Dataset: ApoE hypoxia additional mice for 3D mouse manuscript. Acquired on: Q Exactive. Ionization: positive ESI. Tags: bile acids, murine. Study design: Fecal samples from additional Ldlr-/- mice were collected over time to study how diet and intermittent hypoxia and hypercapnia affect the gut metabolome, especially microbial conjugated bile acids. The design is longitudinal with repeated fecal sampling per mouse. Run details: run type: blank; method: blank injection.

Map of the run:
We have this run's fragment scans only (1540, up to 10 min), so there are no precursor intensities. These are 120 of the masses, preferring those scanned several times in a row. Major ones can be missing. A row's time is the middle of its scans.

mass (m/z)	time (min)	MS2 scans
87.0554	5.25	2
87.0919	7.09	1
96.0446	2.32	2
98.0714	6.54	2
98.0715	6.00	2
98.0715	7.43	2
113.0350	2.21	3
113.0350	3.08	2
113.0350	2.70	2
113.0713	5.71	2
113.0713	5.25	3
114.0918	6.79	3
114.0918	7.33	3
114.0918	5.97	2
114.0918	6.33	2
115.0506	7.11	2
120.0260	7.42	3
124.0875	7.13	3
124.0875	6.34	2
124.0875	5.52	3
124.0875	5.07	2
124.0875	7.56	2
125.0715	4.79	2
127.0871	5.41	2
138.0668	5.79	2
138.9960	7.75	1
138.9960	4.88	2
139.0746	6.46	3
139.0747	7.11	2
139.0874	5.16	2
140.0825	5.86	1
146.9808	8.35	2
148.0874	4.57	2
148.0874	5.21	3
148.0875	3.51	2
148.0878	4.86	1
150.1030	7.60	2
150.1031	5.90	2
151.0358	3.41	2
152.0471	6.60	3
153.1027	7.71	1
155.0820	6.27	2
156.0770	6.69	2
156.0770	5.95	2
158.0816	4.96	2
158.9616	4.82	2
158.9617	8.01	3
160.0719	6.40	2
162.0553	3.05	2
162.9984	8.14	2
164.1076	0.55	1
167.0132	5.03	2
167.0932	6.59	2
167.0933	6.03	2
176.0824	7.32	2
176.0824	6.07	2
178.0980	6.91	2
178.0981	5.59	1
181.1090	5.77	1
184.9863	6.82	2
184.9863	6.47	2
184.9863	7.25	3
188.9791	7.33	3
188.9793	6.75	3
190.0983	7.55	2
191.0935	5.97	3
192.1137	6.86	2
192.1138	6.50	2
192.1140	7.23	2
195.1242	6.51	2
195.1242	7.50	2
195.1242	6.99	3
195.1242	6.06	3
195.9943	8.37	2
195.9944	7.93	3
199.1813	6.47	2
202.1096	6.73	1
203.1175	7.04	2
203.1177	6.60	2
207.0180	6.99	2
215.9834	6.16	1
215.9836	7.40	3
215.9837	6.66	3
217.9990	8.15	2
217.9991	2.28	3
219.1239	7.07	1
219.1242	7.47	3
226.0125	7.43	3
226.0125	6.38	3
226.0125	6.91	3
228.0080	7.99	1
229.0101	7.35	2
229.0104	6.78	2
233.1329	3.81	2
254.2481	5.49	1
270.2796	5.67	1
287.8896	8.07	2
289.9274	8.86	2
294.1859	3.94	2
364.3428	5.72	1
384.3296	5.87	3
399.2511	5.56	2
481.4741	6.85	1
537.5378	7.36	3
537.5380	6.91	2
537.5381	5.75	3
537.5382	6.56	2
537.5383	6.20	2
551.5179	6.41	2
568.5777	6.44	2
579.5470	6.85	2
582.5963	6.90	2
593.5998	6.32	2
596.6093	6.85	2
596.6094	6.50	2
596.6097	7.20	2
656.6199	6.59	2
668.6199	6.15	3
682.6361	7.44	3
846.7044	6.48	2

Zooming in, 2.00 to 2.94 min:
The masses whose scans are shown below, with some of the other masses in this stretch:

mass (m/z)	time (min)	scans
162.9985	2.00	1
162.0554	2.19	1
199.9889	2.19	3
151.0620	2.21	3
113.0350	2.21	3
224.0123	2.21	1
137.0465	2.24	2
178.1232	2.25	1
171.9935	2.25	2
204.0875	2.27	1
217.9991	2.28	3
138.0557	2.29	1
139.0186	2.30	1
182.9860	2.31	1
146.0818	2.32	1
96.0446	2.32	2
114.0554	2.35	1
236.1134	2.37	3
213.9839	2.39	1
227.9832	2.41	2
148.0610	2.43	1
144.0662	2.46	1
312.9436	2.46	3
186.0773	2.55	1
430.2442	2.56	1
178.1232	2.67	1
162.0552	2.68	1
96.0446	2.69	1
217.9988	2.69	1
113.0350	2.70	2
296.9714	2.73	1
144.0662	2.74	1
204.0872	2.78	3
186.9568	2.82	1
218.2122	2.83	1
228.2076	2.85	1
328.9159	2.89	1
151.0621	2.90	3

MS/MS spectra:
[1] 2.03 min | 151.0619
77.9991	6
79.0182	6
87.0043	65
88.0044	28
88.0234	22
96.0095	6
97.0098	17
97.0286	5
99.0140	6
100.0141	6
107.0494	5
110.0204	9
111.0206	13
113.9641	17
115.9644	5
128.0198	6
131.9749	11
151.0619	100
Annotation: Ion formula probably C5H12NO2S+. What was isolated is the M+1 isotope of that ion.

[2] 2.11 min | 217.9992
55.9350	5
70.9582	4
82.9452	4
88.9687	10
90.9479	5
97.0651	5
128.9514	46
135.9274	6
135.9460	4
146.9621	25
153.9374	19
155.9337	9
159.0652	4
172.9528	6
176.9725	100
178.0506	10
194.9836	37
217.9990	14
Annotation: Reads as inorganic or metal-containing ion.

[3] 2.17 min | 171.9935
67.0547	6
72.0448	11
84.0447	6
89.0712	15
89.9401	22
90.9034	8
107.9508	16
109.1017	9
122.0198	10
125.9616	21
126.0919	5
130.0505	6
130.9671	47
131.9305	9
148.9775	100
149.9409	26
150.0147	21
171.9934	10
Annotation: Reads as inorganic or metal-containing ion.

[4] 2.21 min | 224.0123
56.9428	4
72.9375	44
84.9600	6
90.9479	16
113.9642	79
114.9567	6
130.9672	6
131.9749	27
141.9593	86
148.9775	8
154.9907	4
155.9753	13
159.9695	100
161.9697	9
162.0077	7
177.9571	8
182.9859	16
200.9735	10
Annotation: Reads as inorganic or metal-containing ion.

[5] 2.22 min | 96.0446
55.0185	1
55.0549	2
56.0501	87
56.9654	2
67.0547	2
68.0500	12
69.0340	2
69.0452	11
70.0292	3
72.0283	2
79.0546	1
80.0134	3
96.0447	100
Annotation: Ion C5H6NO+, likely [M+H]+ of C5H5NO; structure open.
Annotated peaks:
- m/z 68.0500 C4H6N+
- m/z 96.0447 C5H6NO+ precursor
Possible structures for C5H5NO [M+H]+ (probability):
- 0.06 3-hydroxypyridine, Oc1cccnc1
- 0.04 4-Pyridinol, O=c1cc[nH]cc1
- 0.90 something else

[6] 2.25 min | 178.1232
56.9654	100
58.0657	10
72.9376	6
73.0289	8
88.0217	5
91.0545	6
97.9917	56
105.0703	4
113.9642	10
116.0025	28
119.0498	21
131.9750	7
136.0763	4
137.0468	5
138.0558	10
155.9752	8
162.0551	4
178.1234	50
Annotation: Ion formula probably C11H16NO+. This spectrum alone may not be enough to confirm it. Much of the strong signal is not assigned to this ion.

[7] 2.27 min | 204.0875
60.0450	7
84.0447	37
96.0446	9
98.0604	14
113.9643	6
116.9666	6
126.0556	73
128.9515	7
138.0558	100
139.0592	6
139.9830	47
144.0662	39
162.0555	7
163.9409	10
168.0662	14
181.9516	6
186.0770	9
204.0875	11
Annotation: [M+H-H2O]+ of C8H15NO6; a weak lead is N-acetylglucosamine, CC(=O)NC1C(O)OC(CO)C(O)C1O or something close to it.
Annotated peaks:
- m/z 60.0450 C2H6NO+
- m/z 84.0447 C4H6NO+
- m/z 96.0446 C5H6NO+
- m/z 98.0604 C5H8NO+
- m/z 126.0556 C6H8NO2+
- m/z 138.0558 C7H8NO2+
- m/z 144.0662 C6H10NO3+
- m/z 168.0662 C8H10NO3+
- m/z 186.0770 C8H12NO4+
- m/z 204.0875 C8H14NO5+ precursor
Possible structures (probability):
- 0.10 N-acetylglucosamine, CC(=O)NC1C(O)OC(CO)C(O)C1O as [M+H-H2O]+
- 0.08 N-Acetyl-glucopyranosylamine, CC(=O)NC1OC(CO)C(O)C(O)C1O as [M+H-H2O]+
- 0.06 CC1=NC2C(O1)OC(CO)C(O)C2O as [M+H]+
- 0.04 N-Acetyl-D-Mannosamine, CC(=O)NC(C=O)C(O)C(O)C(O)CO as [M+H-H2O]+
- 0.72 something else

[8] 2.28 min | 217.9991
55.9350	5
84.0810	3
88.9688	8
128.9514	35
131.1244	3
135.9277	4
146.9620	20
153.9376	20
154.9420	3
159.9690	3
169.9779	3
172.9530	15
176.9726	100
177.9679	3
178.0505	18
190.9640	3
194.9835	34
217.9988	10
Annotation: Reads as inorganic or metal-containing ion.

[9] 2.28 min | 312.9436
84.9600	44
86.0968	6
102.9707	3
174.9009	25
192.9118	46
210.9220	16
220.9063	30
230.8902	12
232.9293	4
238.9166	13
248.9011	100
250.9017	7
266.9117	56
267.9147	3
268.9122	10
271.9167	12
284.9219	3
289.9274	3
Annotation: Reads as inorganic or metal-containing ion.

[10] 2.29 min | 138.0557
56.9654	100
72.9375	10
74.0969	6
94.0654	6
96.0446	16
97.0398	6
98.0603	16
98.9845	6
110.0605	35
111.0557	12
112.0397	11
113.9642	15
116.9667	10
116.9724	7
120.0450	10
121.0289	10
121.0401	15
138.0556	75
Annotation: Ion formula probably C7H8NO2+. May be an in-source fragment.

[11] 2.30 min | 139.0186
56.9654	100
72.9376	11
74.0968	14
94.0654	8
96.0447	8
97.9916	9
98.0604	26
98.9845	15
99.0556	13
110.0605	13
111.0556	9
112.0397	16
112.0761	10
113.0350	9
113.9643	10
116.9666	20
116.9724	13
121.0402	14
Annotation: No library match. No formula scored well.

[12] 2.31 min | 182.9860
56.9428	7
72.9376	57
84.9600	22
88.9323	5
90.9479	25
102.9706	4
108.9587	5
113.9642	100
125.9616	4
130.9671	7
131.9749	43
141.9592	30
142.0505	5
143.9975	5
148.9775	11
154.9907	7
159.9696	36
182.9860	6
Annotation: Reads as inorganic or metal-containing ion.

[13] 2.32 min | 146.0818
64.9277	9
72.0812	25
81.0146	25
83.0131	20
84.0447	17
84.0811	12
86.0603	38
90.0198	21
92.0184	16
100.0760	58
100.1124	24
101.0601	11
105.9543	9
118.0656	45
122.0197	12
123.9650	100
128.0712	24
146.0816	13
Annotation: Ion C6H12NO3+, likely [M+H]+ of C6H11NO3; structure open.
Annotated peaks:
- m/z 72.0812 C4H10N+
- m/z 83.0131 C4H3O2+
- m/z 84.0447 C4H6NO+
- m/z 84.0811 C5H10N+
- m/z 86.0603 C4H8NO+
- m/z 90.0198 C2H4NO3+
- m/z 100.0760 C5H10NO+
- m/z 101.0601 C5H9O2+
- m/z 128.0712 C6H10NO2+
- m/z 146.0816 C6H12NO3+ precursor

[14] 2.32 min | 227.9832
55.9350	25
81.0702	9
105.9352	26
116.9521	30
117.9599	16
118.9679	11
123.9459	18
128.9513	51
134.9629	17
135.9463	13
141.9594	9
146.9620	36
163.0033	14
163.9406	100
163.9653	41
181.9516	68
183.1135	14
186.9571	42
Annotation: Reads as inorganic or metal-containing ion.

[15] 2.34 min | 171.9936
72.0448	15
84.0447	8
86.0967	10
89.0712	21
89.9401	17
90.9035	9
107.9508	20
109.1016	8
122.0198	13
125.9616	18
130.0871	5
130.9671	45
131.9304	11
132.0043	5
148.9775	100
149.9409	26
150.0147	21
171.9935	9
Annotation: Reads as inorganic or metal-containing ion.

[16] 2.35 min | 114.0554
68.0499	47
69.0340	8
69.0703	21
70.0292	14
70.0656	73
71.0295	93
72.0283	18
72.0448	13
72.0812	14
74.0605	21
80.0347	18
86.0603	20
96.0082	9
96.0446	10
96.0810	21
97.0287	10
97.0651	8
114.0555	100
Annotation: Ion formula probably C5H8NO2+. Another ion of the same compound would help confirm this.
Annotated peaks:
- m/z 68.0499 C4H6N+
- m/z 69.0340 C4H5O+
- m/z 70.0292 C3H4NO+
- m/z 70.0656 C4H8N+
- m/z 72.0448 C3H6NO+
- m/z 86.0603 C4H8NO+
- m/z 96.0446 C5H6NO+
- m/z 97.0287 C5H5O2+
- m/z 114.0555 C5H8NO2+ precursor

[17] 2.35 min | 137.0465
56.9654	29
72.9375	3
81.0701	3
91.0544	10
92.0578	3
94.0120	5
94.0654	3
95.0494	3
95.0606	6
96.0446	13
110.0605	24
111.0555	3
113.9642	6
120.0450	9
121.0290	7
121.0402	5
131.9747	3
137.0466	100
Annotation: Ion formula probably C5H5N4O+. A better scan would help confirm this.

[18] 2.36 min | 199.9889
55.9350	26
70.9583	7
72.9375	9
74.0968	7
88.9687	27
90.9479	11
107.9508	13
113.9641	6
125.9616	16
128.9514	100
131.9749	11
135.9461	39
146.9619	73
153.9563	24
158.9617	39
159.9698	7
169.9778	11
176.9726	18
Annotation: Reads as inorganic or metal-containing ion.

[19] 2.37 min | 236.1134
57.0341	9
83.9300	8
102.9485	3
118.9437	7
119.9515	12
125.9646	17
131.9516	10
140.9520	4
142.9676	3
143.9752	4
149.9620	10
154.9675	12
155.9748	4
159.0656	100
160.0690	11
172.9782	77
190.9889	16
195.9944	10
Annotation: [M+NH4]+ of C9H14O6; probably triacetin, CC(=O)OCC(COC(C)=O)OC(C)=O or a near isomer. Much of the strong signal is not assigned to this ion.

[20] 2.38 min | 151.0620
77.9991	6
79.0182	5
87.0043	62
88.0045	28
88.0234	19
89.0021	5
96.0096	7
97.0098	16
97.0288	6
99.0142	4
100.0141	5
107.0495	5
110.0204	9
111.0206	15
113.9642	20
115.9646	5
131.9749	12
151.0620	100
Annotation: Ion formula probably C5H12NO2S+. What was isolated is the M+1 isotope of that ion.

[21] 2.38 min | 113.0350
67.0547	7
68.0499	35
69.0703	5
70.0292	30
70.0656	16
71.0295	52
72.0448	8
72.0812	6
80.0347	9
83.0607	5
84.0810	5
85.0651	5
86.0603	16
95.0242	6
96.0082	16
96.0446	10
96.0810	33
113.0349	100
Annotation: Composition C4H5N2O2+; not identified further.

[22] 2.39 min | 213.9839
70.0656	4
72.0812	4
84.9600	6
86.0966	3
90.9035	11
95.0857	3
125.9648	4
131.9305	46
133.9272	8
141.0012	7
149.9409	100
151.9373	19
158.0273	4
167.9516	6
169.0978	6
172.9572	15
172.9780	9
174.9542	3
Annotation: Reads as inorganic or metal-containing ion.

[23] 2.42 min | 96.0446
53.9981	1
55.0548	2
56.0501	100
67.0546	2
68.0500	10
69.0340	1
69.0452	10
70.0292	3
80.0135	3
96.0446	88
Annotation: Ion C5H6NO+, likely [M+H]+ of C5H5NO; structure open.
Annotated peaks:
- m/z 68.0500 C4H6N+
- m/z 96.0446 C5H6NO+ precursor
Possible structures for C5H5NO [M+H]+ (probability):
- 0.06 3-hydroxypyridine, Oc1cccnc1
- 0.04 4-Pyridinol, O=c1cc[nH]cc1
- 0.90 something else

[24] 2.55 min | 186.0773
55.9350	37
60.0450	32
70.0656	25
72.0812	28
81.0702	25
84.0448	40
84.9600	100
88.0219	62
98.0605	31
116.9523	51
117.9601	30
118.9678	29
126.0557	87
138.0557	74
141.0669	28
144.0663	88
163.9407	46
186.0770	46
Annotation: Ion formula probably C8H12NO4+. A better scan would help confirm this.
Annotated peaks:
- m/z 60.0450 C2H6NO+
- m/z 70.0656 C4H8N+
- m/z 72.0812 C4H10N+
- m/z 81.0702 C6H9+
- m/z 84.0448 C4H6NO+
- m/z 98.0605 C5H8NO+
- m/z 126.0557 C6H8NO2+
- m/z 138.0557 C7H8NO2+
- m/z 144.0663 C6H10NO3+
- m/z 186.0770 C8H12NO4+ precursor

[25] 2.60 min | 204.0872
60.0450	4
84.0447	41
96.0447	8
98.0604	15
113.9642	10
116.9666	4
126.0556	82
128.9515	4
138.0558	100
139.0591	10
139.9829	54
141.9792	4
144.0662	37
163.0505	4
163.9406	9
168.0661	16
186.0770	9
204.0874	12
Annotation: Neutral formula C8H15NO6 ([M+H-H2O]+); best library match N-acetylglucosamine, SMILES CC(=O)NC1C(O)OC(CO)C(O)C1O.
Annotated peaks:
- m/z 84.0447 C4H6NO+
- m/z 96.0447 C5H6NO+
- m/z 98.0604 C5H8NO+
- m/z 126.0556 C6H8NO2+
- m/z 138.0558 C7H8NO2+
- m/z 144.0662 C6H10NO3+
- m/z 168.0661 C8H10NO3+
- m/z 186.0770 C8H12NO4+
- m/z 204.0874 C8H14NO5+ precursor

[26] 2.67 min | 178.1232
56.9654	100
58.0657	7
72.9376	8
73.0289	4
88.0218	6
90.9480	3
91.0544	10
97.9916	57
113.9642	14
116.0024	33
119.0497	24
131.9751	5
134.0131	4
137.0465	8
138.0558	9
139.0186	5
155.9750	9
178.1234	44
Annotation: Ion formula probably C11H16NO+. This spectrum alone may not be enough to confirm it. Much of the strong signal is not assigned to this ion.

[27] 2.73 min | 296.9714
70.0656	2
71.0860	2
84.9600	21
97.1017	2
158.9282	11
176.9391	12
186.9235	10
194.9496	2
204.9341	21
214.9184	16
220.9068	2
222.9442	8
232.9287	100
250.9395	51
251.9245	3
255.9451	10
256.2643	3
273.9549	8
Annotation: Reads as inorganic or metal-containing ion.

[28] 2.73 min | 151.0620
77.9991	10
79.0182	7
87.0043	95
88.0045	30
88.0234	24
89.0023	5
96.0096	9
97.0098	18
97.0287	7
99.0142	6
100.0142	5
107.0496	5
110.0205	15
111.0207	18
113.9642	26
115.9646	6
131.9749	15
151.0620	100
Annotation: Ion formula probably C5H12NO2S+. What was isolated is the M+1 isotope of that ion.

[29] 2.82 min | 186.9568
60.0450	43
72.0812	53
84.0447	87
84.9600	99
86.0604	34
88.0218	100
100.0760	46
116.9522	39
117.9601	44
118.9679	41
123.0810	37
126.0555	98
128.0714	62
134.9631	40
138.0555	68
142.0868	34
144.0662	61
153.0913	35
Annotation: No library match. No formula scored well.

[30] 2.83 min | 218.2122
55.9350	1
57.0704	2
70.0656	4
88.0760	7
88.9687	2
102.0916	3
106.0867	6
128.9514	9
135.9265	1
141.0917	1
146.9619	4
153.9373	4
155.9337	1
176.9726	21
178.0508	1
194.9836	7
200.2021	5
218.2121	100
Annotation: Composition C12H28NO2+; not identified further.

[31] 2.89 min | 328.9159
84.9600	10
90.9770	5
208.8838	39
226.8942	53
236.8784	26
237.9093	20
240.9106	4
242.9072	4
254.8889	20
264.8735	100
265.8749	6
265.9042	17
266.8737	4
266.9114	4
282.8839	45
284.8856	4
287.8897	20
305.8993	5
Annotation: Reads as inorganic or metal-containing ion.

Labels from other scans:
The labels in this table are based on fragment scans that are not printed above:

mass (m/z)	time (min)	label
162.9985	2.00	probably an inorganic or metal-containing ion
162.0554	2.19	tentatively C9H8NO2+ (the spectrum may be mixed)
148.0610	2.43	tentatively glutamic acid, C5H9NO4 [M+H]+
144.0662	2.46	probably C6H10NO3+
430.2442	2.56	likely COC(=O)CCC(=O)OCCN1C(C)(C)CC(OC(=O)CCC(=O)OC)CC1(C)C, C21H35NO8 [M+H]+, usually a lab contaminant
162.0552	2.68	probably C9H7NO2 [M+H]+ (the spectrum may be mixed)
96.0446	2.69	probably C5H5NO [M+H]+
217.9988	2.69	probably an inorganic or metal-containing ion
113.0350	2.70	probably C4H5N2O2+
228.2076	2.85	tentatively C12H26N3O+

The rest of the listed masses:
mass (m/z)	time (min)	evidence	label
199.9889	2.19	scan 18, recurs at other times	probably an inorganic or metal-containing ion (perhaps background, or a peak's tail)
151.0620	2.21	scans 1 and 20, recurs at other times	perhaps an isotope peak of C5H12NO2S+ (perhaps background, or a peak's tail)
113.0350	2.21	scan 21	probably C4H5N2O2+
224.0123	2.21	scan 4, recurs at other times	probably an inorganic or metal-containing ion (perhaps background, or a peak's tail)
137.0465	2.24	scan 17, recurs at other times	tentatively C5H5N4O+ (perhaps background, or a peak's tail)
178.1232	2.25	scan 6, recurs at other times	tentatively C11H16NO+ (the spectrum may be mixed) (perhaps background, or a peak's tail)
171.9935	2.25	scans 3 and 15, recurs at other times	probably an inorganic or metal-containing ion (perhaps background, or a peak's tail)
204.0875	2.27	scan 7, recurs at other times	tentatively N-acetylglucosamine or an isomer, C8H15NO6 [M+H-H2O]+ (perhaps background, or a peak's tail)
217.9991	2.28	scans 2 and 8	probably an inorganic or metal-containing ion
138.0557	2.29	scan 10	tentatively C7H8NO2+
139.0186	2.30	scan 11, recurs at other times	unassigned (perhaps background, or a peak's tail)
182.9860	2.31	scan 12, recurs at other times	probably an inorganic or metal-containing ion (perhaps background, or a peak's tail)
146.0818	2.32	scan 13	probably C6H11NO3 [M+H]+
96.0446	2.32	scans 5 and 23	probably C5H5NO [M+H]+
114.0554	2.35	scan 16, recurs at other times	tentatively C5H8NO2+ (perhaps background, or a peak's tail)
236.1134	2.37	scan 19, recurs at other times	likely triacetin or an isomer, C9H14O6 [M+NH4]+ (the spectrum may be mixed) (perhaps background, or a peak's tail)
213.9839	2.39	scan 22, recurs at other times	probably an inorganic or metal-containing ion (perhaps background, or a peak's tail)
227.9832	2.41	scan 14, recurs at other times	probably an inorganic or metal-containing ion (perhaps background, or a peak's tail)
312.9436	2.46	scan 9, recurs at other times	probably an inorganic or metal-containing ion (perhaps background, or a peak's tail)
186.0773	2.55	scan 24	tentatively C8H12NO4+
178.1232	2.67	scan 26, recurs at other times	tentatively C11H16NO+ (the spectrum may be mixed) (perhaps background, or a peak's tail)
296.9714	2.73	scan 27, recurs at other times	probably an inorganic or metal-containing ion (perhaps background, or a peak's tail)
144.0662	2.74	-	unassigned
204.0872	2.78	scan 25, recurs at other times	putatively N-acetylglucosamine, C8H15NO6 [M+H-H2O]+ (perhaps background, or a peak's tail)
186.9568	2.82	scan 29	unassigned
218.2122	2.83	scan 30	probably C12H28NO2+
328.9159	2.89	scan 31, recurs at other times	probably an inorganic or metal-containing ion (perhaps background, or a peak's tail)
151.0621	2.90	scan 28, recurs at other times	perhaps an isotope peak of C5H12NO2S+ (perhaps background, or a peak's tail)